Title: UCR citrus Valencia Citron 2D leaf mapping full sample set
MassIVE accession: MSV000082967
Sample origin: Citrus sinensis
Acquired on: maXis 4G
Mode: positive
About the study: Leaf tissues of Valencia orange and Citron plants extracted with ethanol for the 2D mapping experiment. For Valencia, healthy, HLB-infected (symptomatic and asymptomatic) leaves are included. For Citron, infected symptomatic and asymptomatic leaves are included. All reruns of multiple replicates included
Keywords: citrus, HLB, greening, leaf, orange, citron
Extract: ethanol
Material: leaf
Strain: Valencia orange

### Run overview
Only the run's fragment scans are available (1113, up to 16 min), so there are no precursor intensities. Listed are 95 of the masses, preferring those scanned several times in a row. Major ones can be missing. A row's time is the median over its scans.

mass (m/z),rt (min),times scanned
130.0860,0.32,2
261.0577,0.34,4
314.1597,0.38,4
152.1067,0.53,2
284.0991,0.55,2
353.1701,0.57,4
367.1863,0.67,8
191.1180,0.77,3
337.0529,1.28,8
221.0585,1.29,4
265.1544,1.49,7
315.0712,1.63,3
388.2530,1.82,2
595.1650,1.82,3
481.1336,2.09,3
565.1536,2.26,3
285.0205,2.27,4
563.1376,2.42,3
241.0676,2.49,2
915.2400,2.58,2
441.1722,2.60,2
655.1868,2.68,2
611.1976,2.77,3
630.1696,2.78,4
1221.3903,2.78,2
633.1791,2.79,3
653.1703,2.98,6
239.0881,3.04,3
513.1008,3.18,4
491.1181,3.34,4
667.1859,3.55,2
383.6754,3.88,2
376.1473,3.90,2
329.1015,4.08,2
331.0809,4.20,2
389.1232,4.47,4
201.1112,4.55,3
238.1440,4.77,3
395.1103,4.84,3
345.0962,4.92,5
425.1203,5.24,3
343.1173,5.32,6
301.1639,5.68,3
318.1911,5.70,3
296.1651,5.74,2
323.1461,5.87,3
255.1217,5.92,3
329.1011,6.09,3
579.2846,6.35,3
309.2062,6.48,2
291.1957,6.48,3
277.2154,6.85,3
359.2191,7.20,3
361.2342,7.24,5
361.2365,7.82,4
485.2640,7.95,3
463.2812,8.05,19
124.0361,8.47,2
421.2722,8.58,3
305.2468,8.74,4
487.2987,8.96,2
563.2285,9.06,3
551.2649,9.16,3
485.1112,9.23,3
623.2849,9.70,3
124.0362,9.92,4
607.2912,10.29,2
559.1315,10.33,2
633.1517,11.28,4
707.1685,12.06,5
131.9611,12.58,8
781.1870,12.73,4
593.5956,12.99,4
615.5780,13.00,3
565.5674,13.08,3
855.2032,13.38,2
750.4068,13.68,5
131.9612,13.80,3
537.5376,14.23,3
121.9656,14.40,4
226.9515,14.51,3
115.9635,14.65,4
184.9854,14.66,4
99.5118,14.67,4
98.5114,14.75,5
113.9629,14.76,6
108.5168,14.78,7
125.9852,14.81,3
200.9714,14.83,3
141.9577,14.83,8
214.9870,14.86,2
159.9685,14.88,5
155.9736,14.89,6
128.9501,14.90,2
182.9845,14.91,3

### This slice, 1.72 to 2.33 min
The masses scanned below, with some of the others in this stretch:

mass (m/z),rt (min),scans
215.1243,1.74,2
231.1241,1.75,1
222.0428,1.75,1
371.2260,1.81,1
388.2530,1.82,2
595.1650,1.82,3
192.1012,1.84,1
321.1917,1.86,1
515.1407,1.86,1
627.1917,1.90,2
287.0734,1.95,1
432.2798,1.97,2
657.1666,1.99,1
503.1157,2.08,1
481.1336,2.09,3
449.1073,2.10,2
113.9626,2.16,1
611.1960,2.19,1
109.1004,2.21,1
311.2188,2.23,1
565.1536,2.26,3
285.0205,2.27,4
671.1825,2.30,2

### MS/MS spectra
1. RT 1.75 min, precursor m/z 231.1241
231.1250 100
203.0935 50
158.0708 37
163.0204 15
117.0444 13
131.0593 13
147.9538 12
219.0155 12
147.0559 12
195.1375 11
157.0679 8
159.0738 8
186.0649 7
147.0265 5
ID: Best ion formula, uncertain: C12H15N4O+. (p = 0.69).
Peaks:
  117.0444 C7H5N2+
  131.0593 C8H7N2+
  147.0559 C8H7N2O+ loss of C4H8N2
  158.0708 C9H8N3+ loss of C3H7NO
  186.0649 C10H8N3O+ loss of C2H7N
  203.0935 C10H11N4O+ loss of C2H4
  231.1250 C12H15N4O+ (precursor)

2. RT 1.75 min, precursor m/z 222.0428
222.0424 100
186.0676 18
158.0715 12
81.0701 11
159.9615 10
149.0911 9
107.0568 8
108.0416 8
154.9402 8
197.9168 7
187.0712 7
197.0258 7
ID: Best ion formula, uncertain: C10H9ClN3O+.

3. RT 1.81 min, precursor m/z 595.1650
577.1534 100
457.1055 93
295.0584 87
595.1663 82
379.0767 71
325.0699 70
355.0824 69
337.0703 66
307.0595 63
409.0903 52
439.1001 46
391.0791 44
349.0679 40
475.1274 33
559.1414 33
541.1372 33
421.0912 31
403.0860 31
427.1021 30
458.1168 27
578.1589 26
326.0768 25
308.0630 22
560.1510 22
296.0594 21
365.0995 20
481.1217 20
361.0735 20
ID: [M+H]+ of Vicenin 2 (C27H30O15); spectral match. c1(=O)cc(-c2ccc(O)cc2)oc2c(C3OC(CO)C(O)C(O)C3O)c(O)c(C3OC(CO)C(O)C(O)C3O)c(O)c12 The spectrum does not separate it from 5,7-dihydroxy-3-(4-hydroxyphenyl)-6,8-bis[3,4,5-trihydroxy-6-(hydroxymethyl)oxan-2-yl]chromen-4-one (O=c1c(-c2ccc(O)cc2)coc2c(C3OC(CO)C(O)C(O)C3O)c(O)c(C3OC(CO)C(O)C(O)C3O)c(O)c12). Class: Flavonoids.
Peaks:
  295.0584 C17H11O5+
  307.0595 C18H11O5+
  325.0699 C18H13O6+
  337.0703 C19H13O6+
  355.0824 C19H15O7+
  361.0735 C14H17O11+
  365.0995 C21H17O6+
  403.0860 C16H19O12+
  427.1021 C22H19O9+
  559.1414 C27H27O13+ loss of 2 H2O
  577.1534 C27H29O14+ loss of H2O
  595.1663 C27H31O15+ (precursor)

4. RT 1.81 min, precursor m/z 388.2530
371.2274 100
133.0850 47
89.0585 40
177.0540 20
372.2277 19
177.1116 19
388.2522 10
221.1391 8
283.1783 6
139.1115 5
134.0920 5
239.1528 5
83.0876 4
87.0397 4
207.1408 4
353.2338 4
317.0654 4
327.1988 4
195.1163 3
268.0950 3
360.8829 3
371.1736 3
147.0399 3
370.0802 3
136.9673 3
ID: [M+NH4]+ of C16H34O9, probably Octaethylene glycol, OCCOCCOCCOCCOCCOCCOCCOCCO. (p = 0.88). Class: Organooxygen compounds.
Peaks:
  89.0585 C4H9O2+
  133.0850 C6H13O3+
  139.1115 C9H15O+
  177.0540 C10H9O3+
  177.1116 C8H17O4+
  371.2274 C16H35O9+ loss of NH3
  388.2522 C16H38NO9+ (precursor)
Possible structures for C16H34O9 [M+NH4]+ (probability):
  Octaethylene glycol, OCCOCCOCCOCCOCCOCCOCCOCCO, p=88%
  something else, p=12%

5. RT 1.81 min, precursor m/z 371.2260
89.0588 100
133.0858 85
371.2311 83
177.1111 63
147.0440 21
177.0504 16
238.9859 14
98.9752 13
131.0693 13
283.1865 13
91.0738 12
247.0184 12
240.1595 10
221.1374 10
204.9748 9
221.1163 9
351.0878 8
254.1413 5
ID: Elutes with scan 4, and the two masses fit one molecule, C16H34O9, as [M+NH4]+ there and [M+H]+ here. From this scan alone: No confident match or formula.

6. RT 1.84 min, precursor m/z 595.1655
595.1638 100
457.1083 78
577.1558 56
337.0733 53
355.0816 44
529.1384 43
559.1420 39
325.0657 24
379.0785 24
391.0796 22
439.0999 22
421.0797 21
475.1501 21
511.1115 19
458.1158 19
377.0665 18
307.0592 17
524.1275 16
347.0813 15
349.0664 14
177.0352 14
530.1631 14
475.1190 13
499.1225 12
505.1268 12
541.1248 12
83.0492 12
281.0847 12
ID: The ion is C27H31O15+. (p = 1.00). Class: Flavonoids.
Peaks:
  83.0492 C5H7O+
  281.0847 C10H17O9+
  307.0592 C18H11O5+
  337.0733 C12H17O11+
  347.0813 C10H19O13+
  355.0816 C19H15O7+
  457.1083 C23H21O10+
  475.1190 C23H23O11+
  499.1225 C25H23O11+
  559.1420 C27H27O13+ loss of 2 H2O
  577.1558 C27H29O14+ loss of H2O
  595.1638 C27H31O15+ (precursor)

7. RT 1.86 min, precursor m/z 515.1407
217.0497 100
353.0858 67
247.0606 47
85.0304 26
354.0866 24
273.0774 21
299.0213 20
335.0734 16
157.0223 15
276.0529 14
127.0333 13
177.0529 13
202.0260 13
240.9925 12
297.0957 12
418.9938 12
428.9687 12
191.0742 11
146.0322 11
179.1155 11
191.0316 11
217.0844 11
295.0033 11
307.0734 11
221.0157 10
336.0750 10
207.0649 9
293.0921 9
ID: Precursor loses C6H10O5 to 353.0858, C12H20O10 to 191.0316.

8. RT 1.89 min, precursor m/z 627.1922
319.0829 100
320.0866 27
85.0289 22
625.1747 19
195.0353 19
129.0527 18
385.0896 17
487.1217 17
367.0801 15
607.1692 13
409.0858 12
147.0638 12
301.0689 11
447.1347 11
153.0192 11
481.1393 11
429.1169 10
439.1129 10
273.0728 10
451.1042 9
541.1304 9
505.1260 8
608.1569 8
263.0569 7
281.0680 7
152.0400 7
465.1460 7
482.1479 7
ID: Likely formula C28H34O16 ([M+H]+, ion C28H35O16+). (p = 0.96). Class: Flavonoids.
Peaks:
  85.0289 C4H5O2+
  147.0638 C6H11O4+
  273.0728 C15H13O5+
  301.0689 C16H13O6+
  319.0829 C16H15O7+
  385.0896 C20H17O8+
  429.1169 C22H21O9+
  447.1347 C15H27O15+
  451.1042 C17H23O14+
  541.1304 C27H25O12+
Possible structures for C28H34O16 [M+H]+ (probability):
  COc1cc(C2Oc3cc(O)cc(O)c3C(=O)C2OC2OC(COC3OC(C)C(O)C(O)C3O)C(O)C(O)C2O)ccc1O, p=45%
  COc1ccc(C2Oc3cc(OC4OC(CO)C(O)C(O)C4OC4OC(C)C(O)C(O)C4O)cc(O)c3C(=O)C2O)cc1O, p=19%
  COc1ccc(C2Oc3cc(O)cc(O)c3C(=O)C2OC2OC(COC3OC(C)C(O)C(O)C3O)C(O)C(O)C2O)cc1O, p=3%
  COc1cc(O)c(C2CC(=O)c3c(O)cc(OC4OC(COC5OC(C)C(O)C(O)C5O)C(O)C(O)C4O)cc3O2)cc1O, p=3%
  something else, p=30%

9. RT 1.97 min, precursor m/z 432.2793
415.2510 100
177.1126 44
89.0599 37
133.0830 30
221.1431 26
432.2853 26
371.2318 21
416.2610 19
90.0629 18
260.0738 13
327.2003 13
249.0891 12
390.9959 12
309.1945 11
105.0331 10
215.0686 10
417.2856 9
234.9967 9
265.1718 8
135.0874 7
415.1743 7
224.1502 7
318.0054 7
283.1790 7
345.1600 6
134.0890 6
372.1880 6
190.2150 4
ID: [M+NH4]+ of C18H38O10, probably Nonaethylene glycol, OCCOCCOCCOCCOCCOCCOCCOCCOCCO. (p = 0.83). Class: Organooxygen compounds.
Peaks:
  89.0599 C4H9O2+
  105.0331 C7H5O+
  177.1126 C8H17O4+
  224.1502 C9H22NO5+
  327.2003 C14H31O8+
  415.2510 C18H39O10+ loss of NH3
Possible structures for C18H38O10 [M+NH4]+ (probability):
  Nonaethylene glycol, OCCOCCOCCOCCOCCOCCOCCOCCOCCO, p=83%
  something else, p=17%

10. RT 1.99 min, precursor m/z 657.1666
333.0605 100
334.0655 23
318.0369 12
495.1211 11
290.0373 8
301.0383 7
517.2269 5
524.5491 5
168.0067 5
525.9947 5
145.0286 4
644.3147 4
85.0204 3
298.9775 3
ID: Tentatively COc1c(OC2OC(CO)C(O)C(O)C2O)cc2oc(-c3ccc(O)c(O)c3)c(OC3OC(CO)C(O)C(O)C3O)c(=O)c2c1O or a related isomer (C28H32O18, [M+H]+). (p = 0.52). Class: Flavonoids.
Peaks:
  145.0286 C9H5O2+
  301.0383 C8H13O12+
  333.0605 C16H13O8+

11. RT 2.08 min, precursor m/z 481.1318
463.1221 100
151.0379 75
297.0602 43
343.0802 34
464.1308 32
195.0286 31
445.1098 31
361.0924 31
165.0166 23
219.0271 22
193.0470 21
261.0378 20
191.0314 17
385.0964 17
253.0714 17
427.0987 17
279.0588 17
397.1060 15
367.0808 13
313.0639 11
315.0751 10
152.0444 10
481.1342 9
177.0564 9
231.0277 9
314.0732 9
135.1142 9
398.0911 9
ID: Candidate ion formulas, none certain: C21H20F3N4O6+ 0.13. Precursor loses H2O to 463.1221, 2 H2O to 445.1098, 3 H2O to 427.0987.

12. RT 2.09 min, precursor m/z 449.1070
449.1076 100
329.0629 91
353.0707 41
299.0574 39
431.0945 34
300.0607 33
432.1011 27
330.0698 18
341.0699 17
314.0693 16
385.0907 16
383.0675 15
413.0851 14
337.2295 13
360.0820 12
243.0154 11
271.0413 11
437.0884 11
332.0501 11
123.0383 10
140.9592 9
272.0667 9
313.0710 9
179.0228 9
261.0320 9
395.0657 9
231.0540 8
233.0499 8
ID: The ion is C21H21O11+. (p = 1.00).
Peaks:
  313.0710 C17H13O6+
  329.0629 C17H13O7+
  385.0907 C20H17O8+ loss of CH2O2 + H2O
  413.0851 C21H17O9+ loss of 2 H2O
  431.0945 C21H19O10+ loss of H2O
  449.1076 C21H21O11+ (precursor)

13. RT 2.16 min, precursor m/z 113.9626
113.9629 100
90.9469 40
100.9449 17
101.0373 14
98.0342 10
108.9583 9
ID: Reads as iron adduct ion (FeC2H4NO+). A better scan would help confirm this. (p = 0.90)

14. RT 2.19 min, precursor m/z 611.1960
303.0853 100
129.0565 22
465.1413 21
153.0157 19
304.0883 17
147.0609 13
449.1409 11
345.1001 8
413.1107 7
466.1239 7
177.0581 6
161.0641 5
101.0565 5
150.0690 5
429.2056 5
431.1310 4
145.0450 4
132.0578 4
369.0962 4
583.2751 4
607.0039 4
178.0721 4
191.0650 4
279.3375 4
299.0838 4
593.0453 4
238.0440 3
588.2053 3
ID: Tentatively Hesperidin, COc1ccc(C2CC(=O)c3c(O)cc(OC4OC(COC5OC(C)C(O)C(O)C5O)C(O)C(O)C4O)cc3O2)cc1O or a related isomer (C28H34O15, [M+H]+). (p = 0.64). Class: Flavonoids.
Peaks:
  303.0853 C16H15O6+
  345.1001 C11H21O12+
  431.1310 C22H23O9+
  449.1409 C22H25O10+
  465.1413 C22H25O11+

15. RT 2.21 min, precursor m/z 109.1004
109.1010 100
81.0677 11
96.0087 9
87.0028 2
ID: Best ion formula, uncertain: C8H13+. A better scan would help confirm this.

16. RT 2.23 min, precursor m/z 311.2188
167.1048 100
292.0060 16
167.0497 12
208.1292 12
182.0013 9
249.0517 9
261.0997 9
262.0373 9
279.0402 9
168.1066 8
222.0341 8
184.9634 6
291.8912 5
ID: Best ion formula, uncertain: C16H32NaO4+. A better scan would help confirm this. (p = 0.83)

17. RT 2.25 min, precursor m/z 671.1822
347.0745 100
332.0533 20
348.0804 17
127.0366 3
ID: Likely formula C29H34O18 ([M+H]+, ion C29H35O18+). (p = 0.95). Class: Flavonoids.
Peaks:
  347.0745 C17H15O8+
Possible structures for C29H34O18 [M+H]+ (probability):
  COc1cc(-c2oc3cc(O)c(OC)c(O)c3c(=O)c2OC2OC(COC3OC(CO)C(O)C(O)C3O)C(O)C(O)C2O)ccc1O, p=8%
  Limocitrin 3-O-sophoroside, COc1cc(-c2oc3c(OC)c(O)cc(O)c3c(=O)c2OC2OC(CO)C(O)C(O)C2OC2OC(CO)C(O)C(O)C2O)ccc1O, p=3%
  COc1cc(-c2oc3c(OC)c(O)cc(O)c3c(=O)c2OC2OC(COC3OC(CO)C(O)C(O)C3O)C(O)C(O)C2O)ccc1O (in silico), p=3%
  something else, p=86%

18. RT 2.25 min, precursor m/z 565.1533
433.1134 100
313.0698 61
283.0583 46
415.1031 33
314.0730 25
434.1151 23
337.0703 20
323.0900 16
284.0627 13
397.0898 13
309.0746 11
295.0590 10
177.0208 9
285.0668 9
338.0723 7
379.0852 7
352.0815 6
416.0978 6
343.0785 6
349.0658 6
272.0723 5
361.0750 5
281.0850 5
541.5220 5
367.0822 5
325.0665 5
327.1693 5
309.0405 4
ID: Likely formula C26H28O14 ([M+H]+, ion C26H29O14+). (p = 0.96). Class: Flavonoids.
Peaks:
  281.0850 C10H17O9+
  283.0583 C16H11O5+
  295.0590 C17H11O5+
  309.0405 C17H9O6+
  309.0746 C18H13O5+
  313.0698 C17H13O6+
  323.0900 C19H15O5+
  337.0703 C19H13O6+
  343.0785 C18H15O7+
  361.0750 C14H17O11+
  367.0822 C20H15O7+
  379.0852 C14H19O12+
  397.0898 C21H17O8+
  415.1031 C21H19O9+
  433.1134 C21H21O10+
Possible structures for C26H28O14 [M+H]+ (probability):
  Isovitexin 2''-O-arabinoside, O=c1cc(-c2ccc(O)cc2)oc2cc(O)c(C3OC(CO)C(O)C(O)C3OC3OCC(O)C(O)C3O)c(O)c12, p=10%
  O=c1cc(-c2ccc(O)cc2)oc2c(C3OC(CO)C(O)C(O)C3OC3OCC(O)C(O)C3O)c(O)cc(O)c12, p=6%
  O=c1cc(-c2ccc(O)cc2)oc2c(C3OC(CO)C(O)C(O)C3OC3OC(CO)C(O)C3O)c(O)cc(O)c12, p=4%
  something else, p=80%

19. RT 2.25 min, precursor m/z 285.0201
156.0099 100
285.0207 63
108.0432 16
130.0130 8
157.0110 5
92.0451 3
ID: Level 2: Sulfachloropyridazine | C10H9ClN4O2S | [M+H]+ | Nc1ccc(S(=O)(=O)Nc2ccc(Cl)nn2)cc1 Could also be Sulfaclozine (Nc1ccc(S(=O)(=O)Nc2cncc(Cl)n2)cc1). Belongs to Benzenoids / Benzene and substituted derivatives.
Peaks:
  108.0432 C6H6NO+
  156.0099 C6H6NO2S+
  285.0207 C10H10ClN4O2S+ (precursor)

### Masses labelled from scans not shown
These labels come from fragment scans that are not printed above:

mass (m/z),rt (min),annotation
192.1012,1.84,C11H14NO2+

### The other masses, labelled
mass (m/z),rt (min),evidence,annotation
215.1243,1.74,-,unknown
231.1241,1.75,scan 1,tentatively C12H15N4O+
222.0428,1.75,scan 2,tentatively C10H9ClN3O+
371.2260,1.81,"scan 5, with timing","probably [M+H]+ of the molecule that gives 388.2530 (likely Octaethylene glycol), usually a lab contaminant"
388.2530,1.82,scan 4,"likely Octaethylene glycol, C16H34O9 [M+NH4]+, usually a lab contaminant"
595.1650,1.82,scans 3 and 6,"putatively Vicenin 2 or an isomer, C27H30O15 [M+H]+"
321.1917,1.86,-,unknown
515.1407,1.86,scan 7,unknown
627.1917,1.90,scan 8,probably C28H34O16 [M+H]+
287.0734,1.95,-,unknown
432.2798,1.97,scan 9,"likely Nonaethylene glycol, C18H38O10 [M+NH4]+, usually a lab contaminant"
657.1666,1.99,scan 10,"tentatively COc1c(OC2OC(CO)C(O)C(O)C2O)cc2oc(-c3ccc(O)c(O)c3)c(OC3OC(CO)C(O)C(O)C3O)c(=O)c2c1O or an isomer, C28H32O18 [M+H]+"
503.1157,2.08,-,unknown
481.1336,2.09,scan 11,unknown
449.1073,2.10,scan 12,C21H21O11+
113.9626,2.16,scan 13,probably an iron adduct ion
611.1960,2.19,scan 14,"tentatively Hesperidin or an isomer, C28H34O15 [M+H]+"
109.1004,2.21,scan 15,tentatively C8H13+
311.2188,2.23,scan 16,tentatively C16H32NaO4+
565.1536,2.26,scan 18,probably C26H28O14 [M+H]+
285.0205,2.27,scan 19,"putatively Sulfachloropyridazine or an isomer, C10H9ClN4O2S [M+H]+, often an added standard"
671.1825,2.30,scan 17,probably C29H34O18 [M+H]+

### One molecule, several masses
- At 1.82 min, 2 masses probably come from one molecule, likely Octaethylene glycol (C16H34O9), usually a lab contaminant: 388.2530 [M+NH4]+ and 371.2260 [M+H]+.